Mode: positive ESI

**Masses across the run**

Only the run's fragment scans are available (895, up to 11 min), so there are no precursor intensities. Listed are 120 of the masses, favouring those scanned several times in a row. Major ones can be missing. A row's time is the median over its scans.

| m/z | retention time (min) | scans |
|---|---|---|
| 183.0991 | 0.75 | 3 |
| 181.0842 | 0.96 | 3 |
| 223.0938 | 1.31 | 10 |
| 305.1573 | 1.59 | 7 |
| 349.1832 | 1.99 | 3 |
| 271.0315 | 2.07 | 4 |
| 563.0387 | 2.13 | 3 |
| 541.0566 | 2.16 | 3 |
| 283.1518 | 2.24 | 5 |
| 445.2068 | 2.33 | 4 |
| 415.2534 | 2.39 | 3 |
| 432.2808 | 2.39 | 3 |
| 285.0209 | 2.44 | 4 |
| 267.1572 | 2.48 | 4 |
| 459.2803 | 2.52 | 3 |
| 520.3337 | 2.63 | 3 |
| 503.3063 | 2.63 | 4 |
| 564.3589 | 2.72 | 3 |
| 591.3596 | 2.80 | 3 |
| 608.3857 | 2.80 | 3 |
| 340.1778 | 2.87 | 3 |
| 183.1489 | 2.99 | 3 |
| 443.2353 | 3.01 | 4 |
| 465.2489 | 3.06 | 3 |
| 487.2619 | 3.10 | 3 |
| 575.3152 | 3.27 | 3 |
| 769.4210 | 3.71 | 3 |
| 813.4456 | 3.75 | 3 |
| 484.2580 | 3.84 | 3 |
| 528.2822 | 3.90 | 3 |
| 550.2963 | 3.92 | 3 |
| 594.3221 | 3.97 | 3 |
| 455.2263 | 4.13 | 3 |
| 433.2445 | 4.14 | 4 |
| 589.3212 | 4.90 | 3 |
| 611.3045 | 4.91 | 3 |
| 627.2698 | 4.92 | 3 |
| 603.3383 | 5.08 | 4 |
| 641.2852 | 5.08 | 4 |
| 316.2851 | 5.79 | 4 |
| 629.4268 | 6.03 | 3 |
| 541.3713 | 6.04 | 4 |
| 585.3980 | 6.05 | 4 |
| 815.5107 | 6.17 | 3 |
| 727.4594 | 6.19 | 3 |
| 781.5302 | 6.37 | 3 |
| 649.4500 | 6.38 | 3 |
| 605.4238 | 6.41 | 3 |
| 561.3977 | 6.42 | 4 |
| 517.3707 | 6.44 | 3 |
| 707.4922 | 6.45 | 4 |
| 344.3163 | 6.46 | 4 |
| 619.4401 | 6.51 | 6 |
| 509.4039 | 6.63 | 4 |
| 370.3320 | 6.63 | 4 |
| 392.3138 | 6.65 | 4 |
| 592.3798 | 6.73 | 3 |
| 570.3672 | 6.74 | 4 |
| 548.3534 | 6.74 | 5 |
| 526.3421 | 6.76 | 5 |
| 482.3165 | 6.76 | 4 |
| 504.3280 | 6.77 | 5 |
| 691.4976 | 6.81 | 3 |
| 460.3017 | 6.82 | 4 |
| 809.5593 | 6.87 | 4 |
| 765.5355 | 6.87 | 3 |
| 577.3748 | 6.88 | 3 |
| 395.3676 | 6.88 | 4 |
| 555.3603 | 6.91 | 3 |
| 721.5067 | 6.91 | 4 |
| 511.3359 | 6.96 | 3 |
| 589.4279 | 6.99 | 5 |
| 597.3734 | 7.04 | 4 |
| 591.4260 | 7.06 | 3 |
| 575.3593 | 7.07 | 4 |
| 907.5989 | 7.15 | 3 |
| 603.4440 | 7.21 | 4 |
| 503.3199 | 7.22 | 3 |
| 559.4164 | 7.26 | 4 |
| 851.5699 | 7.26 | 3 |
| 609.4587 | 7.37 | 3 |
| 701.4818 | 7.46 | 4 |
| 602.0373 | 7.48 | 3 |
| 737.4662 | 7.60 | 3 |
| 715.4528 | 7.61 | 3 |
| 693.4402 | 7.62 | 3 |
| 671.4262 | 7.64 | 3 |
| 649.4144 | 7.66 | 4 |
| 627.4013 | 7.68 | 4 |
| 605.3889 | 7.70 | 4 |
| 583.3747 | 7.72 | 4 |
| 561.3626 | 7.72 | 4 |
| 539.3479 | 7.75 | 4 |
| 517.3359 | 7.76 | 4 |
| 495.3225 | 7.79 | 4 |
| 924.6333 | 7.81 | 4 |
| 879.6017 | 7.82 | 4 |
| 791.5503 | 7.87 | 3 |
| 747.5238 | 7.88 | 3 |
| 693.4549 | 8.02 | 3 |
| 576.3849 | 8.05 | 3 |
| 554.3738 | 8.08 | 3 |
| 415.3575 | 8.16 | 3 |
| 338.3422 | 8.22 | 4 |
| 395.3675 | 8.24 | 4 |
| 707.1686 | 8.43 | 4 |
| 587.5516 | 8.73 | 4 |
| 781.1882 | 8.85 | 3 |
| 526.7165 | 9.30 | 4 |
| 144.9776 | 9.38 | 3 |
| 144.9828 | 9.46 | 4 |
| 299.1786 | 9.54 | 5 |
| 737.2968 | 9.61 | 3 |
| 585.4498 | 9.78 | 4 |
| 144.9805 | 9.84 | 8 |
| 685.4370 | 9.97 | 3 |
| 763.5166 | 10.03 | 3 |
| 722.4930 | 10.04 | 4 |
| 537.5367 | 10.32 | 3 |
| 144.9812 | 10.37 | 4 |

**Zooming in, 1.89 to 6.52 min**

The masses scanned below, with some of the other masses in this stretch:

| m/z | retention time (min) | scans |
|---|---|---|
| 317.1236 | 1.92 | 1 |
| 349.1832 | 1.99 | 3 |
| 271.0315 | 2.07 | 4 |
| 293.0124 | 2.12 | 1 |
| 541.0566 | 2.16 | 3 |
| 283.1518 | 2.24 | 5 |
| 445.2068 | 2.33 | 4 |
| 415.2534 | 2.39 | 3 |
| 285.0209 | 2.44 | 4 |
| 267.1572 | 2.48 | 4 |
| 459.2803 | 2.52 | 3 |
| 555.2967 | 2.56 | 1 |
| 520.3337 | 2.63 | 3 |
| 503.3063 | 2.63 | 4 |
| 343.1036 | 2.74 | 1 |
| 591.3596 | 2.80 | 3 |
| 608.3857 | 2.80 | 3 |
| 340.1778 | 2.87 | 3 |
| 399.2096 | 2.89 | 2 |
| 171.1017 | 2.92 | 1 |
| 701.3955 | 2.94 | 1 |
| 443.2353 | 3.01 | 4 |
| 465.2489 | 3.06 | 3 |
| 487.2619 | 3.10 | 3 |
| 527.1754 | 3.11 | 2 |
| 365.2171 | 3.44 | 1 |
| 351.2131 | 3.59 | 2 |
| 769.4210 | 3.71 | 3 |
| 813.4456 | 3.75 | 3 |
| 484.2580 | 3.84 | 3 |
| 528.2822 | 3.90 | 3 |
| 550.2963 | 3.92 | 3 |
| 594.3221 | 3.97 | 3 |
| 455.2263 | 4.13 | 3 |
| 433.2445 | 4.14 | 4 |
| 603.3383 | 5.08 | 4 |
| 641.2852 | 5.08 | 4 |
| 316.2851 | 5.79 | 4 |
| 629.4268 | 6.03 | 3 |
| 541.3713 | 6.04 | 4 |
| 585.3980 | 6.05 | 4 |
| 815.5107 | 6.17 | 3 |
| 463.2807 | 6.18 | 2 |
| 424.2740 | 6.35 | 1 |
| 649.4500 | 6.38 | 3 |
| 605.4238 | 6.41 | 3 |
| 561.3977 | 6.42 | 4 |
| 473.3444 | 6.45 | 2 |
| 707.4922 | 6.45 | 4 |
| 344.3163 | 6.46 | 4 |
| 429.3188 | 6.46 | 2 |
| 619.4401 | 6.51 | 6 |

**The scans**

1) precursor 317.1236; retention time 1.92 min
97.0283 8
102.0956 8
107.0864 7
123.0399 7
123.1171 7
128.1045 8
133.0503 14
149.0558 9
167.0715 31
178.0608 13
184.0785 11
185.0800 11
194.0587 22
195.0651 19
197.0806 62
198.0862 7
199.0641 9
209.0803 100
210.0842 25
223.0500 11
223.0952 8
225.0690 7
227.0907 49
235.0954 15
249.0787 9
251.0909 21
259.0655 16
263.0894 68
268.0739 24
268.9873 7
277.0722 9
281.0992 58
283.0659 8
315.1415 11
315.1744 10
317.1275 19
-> The ion is C14H21O8+. This scan alone may not settle the call.

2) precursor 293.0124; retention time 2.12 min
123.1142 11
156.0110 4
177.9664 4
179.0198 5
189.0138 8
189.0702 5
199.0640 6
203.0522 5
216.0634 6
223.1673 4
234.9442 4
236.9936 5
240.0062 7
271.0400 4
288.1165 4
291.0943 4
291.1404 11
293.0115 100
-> Ion formula probably C9H10N4NaO2S2+. This ion alone may not settle the call.

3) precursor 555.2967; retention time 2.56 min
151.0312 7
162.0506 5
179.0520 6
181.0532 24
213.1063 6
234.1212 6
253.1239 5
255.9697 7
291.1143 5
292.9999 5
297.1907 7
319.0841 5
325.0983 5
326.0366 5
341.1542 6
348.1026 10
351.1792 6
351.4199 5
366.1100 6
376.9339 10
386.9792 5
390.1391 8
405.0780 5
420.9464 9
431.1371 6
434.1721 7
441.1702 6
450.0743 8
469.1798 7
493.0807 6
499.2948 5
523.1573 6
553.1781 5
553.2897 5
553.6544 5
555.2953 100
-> Ion formula probably C23H48NaO13+. This ion alone may not settle the call.

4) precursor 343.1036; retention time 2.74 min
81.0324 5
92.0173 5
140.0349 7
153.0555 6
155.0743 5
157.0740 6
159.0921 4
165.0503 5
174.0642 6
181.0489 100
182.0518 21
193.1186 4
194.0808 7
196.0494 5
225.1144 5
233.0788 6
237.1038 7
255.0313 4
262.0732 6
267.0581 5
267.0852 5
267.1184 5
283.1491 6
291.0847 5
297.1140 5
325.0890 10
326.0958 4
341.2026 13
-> C15H19O9+; most likely C15H18O9 as [M+H]+. No structure assigned. This scan alone may not settle the call. (p = 0.75).
Peak formulas, by exact mass:
81.0324 C5H5O+
181.0489 C9H9O4+
267.0852 C13H15O6+ loss of C2H4O3

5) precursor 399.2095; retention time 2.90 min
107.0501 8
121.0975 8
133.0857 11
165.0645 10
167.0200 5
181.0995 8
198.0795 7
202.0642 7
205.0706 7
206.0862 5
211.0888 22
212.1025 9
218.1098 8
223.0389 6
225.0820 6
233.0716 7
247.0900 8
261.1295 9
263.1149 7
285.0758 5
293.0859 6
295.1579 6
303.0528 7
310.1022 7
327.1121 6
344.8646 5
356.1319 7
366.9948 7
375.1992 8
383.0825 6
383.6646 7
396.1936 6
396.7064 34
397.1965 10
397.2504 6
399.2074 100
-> Low-mass fragments fit 133.0857 C6H13O3+. Commonly read as 133.0857 (polyethylene glycol unit), though other structures fit.

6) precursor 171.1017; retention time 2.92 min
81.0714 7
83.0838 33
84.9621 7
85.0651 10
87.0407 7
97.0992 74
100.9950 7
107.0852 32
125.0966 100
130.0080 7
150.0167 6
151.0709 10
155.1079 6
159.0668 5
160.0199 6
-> The ion is C9H15O3+. This scan alone may not settle the call. (p = 0.98).
Peak formulas, by exact mass:
85.0651 C5H9O+ loss of C4H6O2
107.0852 C8H11+ loss of CH2O2 + H2O
125.0966 C8H13O+ loss of CH2O2

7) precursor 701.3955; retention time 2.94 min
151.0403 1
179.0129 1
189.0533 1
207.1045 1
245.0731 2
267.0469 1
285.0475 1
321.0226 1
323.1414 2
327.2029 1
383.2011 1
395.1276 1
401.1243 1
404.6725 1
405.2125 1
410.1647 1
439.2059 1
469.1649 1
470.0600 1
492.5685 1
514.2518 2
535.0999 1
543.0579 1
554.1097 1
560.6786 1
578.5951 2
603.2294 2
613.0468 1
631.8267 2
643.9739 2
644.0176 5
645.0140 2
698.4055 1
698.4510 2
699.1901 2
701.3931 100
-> Ion formula probably C30H62NaO16+. This ion alone may not settle the call.

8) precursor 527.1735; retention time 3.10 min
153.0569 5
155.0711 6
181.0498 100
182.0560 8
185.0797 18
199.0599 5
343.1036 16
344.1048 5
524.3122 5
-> The ion is C24H31O13+. This scan alone may not settle the call. (p = 0.92).
Peak formulas, by exact mass:
181.0498 C9H9O4+
185.0797 C9H13O4+
199.0599 C9H11O5+
Possible structures for C24H30O13 [M+H]+ (probability):
COc1cc(C(=O)OCC2OC(Oc3cc(OC)c(OC)c(OC)c3)C(O)C(O)C2O)cc(OC)c1O 0.17
not listed 0.83

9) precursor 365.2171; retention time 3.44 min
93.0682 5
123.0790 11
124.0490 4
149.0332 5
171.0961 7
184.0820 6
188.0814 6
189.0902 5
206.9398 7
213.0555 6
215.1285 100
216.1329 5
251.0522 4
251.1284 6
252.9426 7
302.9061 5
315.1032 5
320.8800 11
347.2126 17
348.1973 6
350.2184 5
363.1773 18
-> The ion is C17H33O8+. This scan alone may not settle the call.

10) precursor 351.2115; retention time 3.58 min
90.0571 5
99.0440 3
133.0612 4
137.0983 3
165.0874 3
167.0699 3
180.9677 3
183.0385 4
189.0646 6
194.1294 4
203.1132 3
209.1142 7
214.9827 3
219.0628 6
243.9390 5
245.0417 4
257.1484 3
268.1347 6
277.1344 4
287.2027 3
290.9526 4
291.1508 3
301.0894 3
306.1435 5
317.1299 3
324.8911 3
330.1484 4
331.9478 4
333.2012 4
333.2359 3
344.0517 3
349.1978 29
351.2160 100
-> Precursor loses H2O to 333.2012. Low-mass fragments fit 99.0440 C5H7O2+.

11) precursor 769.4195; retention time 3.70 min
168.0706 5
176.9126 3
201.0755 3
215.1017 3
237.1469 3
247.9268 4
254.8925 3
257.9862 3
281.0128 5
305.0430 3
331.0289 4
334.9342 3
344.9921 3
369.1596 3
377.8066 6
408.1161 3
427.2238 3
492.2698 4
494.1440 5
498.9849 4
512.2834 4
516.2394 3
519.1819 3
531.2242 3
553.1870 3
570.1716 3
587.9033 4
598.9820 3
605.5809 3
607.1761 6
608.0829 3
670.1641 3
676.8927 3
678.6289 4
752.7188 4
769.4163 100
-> Ion formula probably C34H66NaO17+. This ion alone may not settle the call.

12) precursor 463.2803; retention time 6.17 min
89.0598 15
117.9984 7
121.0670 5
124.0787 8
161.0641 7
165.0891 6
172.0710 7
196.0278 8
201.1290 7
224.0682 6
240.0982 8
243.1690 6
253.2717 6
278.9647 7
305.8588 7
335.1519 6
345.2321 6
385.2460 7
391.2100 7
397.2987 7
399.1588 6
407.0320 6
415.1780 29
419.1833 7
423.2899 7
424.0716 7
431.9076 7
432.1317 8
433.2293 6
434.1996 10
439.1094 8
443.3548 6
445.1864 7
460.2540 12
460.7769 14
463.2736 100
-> Low-mass fragments fit 172.0710 C6H10N3O3+, 89.0598 C4H9O2+. Commonly read as 89.0598 (polyethylene glycol unit), though other structures fit.

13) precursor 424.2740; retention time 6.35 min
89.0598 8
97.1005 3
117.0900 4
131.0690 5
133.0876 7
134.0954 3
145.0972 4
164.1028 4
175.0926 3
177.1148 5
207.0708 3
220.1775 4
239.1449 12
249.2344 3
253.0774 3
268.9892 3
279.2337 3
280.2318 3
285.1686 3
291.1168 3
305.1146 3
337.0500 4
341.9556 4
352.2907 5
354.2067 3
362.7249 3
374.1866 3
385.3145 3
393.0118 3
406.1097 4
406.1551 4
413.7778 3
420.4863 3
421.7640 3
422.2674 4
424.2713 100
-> Low-mass fragments fit 145.0972 C6H13N2O2+, 97.1005 C7H13+, 89.0598 C4H9O2+. Commonly read as 89.0598 (polyethylene glycol unit), though other structures fit.

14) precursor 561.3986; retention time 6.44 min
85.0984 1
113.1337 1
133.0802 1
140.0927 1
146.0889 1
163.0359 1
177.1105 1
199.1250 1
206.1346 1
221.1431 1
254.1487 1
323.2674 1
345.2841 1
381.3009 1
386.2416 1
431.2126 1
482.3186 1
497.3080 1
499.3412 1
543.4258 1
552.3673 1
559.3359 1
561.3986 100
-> Ion formula probably C28H58NaO9+. This scan alone may not settle the call.

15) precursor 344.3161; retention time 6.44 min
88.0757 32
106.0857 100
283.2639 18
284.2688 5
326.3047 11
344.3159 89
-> [M+H]+ of C20H41NO3; probably N,N-bis(2-hydroxyethyl)hexadecanamide, CCCCCCCCCCCCCCCC(=O)N(CCO)CCO or a near isomer. (p = 0.78).
Peak formulas, by exact mass:
88.0757 C4H10NO+
106.0857 C4H12NO2+
283.2639 C18H35O2+ loss of C2H7NO
326.3047 C20H40NO2+ loss of H2O
344.3159 precursor

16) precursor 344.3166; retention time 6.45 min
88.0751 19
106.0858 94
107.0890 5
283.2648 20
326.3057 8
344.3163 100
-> [M+H]+ of C20H41NO3; probably N,N-bis(2-hydroxyethyl)hexadecanamide, CCCCCCCCCCCCCCCC(=O)N(CCO)CCO or a near isomer. (p = 0.78). Likely class: Fatty Acyls.
Peak formulas, by exact mass:
88.0751 C4H10NO+
106.0858 C4H12NO2+
326.3057 C20H40NO2+ loss of H2O
344.3163 precursor

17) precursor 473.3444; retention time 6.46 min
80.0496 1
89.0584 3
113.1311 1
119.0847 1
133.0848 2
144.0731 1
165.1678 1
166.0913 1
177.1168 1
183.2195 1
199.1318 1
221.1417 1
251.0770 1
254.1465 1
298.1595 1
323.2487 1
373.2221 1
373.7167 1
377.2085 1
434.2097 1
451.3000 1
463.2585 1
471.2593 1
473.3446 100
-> Ion formula probably C24H50NaO7+.

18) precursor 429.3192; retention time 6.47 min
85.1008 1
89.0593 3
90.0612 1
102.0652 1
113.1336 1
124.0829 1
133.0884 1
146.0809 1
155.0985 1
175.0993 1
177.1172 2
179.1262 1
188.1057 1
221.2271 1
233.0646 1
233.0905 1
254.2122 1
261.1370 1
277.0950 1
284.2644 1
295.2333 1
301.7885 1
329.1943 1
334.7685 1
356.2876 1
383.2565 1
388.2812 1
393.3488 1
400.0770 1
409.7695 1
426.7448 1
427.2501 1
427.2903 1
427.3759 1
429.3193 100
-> Ion formula probably C22H46NaO6+. This scan alone may not settle the call.

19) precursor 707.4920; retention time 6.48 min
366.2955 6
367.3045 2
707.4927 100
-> Ion formula probably C46H69NaO2P+. This scan alone may not settle the call.

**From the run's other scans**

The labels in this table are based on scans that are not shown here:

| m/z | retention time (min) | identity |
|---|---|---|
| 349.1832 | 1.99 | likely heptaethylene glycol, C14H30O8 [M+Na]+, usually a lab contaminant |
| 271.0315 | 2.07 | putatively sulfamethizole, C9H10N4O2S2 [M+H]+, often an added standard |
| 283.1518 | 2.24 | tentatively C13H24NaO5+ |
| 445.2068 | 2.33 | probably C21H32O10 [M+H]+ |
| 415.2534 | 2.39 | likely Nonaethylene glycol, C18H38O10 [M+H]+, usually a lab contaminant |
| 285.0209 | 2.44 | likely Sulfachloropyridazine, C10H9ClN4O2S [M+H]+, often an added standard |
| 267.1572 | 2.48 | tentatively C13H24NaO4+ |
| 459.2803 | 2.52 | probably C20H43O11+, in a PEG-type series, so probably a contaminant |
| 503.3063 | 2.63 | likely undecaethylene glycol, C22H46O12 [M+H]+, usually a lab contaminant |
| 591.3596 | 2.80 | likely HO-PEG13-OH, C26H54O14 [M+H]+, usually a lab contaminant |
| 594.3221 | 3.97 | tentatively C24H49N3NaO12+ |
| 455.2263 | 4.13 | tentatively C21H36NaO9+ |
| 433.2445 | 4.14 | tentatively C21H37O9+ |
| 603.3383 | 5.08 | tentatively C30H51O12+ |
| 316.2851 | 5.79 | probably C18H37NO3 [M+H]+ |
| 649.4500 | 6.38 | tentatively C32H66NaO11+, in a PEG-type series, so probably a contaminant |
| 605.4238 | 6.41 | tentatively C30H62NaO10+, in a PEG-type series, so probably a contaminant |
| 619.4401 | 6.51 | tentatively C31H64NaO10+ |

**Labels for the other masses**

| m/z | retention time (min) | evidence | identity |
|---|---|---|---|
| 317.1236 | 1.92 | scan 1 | probably C14H21O8+ |
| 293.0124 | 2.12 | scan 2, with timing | probably [M+Na]+ of the molecule that gives 271.0315 (putatively sulfamethizole), often an added standard |
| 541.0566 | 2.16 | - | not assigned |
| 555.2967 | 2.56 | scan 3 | tentatively C23H48NaO13+ |
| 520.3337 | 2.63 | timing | probably [M+NH4]+ of the molecule that gives 503.3063 (likely undecaethylene glycol), usually a lab contaminant |
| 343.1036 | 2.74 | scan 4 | probably C15H18O9 [M+H]+ |
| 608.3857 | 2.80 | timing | probably [M+NH4]+ of the molecule that gives 591.3596 (likely HO-PEG13-OH), usually a lab contaminant |
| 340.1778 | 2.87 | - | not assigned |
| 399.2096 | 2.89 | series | likely a PEG-type polymer or detergent, in a series with steps of C2H4O |
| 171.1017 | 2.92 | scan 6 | probably C9H15O3+ |
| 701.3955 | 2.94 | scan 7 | tentatively C30H62NaO16+ |
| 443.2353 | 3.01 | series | likely a PEG-type polymer or detergent, in a series with steps of C2H4O |
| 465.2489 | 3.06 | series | likely a PEG-type polymer or detergent, in a series with steps of C2H4O |
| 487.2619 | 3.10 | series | likely a PEG-type polymer or detergent, in a series with steps of C2H4O |
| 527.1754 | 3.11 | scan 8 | probably C24H31O13+ |
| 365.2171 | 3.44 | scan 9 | probably C17H33O8+ |
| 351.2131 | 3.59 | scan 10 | not assigned |
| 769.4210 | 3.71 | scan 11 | tentatively C34H66NaO17+ |
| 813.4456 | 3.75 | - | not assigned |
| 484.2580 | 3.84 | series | likely a PEG-type polymer or detergent, in a series with steps of C2H4O |
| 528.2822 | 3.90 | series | likely a PEG-type polymer or detergent, in a series with steps of C2H4O |
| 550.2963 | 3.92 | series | likely a PEG-type polymer or detergent, in a series with steps of C2H4O |
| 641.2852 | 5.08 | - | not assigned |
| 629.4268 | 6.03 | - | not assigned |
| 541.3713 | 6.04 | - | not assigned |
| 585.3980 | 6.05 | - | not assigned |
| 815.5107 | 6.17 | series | likely a PEG-type polymer or detergent, in a series with steps of C2H4O |
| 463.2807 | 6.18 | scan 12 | not assigned |
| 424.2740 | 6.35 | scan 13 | not assigned |
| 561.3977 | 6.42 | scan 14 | tentatively C28H58NaO9+, in a PEG-type series, so probably a contaminant |
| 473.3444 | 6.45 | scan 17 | tentatively C24H50NaO7+, in a PEG-type series, so probably a contaminant |
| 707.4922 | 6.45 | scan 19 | tentatively C46H69NaO2P+ |
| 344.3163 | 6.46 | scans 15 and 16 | likely N,N-bis(2-hydroxyethyl)hexadecanamide or an isomer, C20H41NO3 [M+H]+, usually a lab contaminant |
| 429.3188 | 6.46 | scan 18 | tentatively C22H46NaO6+, in a PEG-type series, so probably a contaminant |

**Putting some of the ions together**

- At 2.07 min, 2 masses probably come from one molecule, putatively sulfamethizole (C9H10N4O2S2), often an added standard: 271.0315 [M+H]+ and 293.0124 [M+Na]+.
- At 2.63 min, 2 masses probably come from one molecule, likely undecaethylene glycol (C22H46O12), usually a lab contaminant: 503.3063 [M+H]+ and 520.3337 [M+NH4]+.
- At 2.80 min, 2 masses probably come from one molecule, likely HO-PEG13-OH (C26H54O14), usually a lab contaminant: 591.3596 [M+H]+ and 608.3857 [M+NH4]+.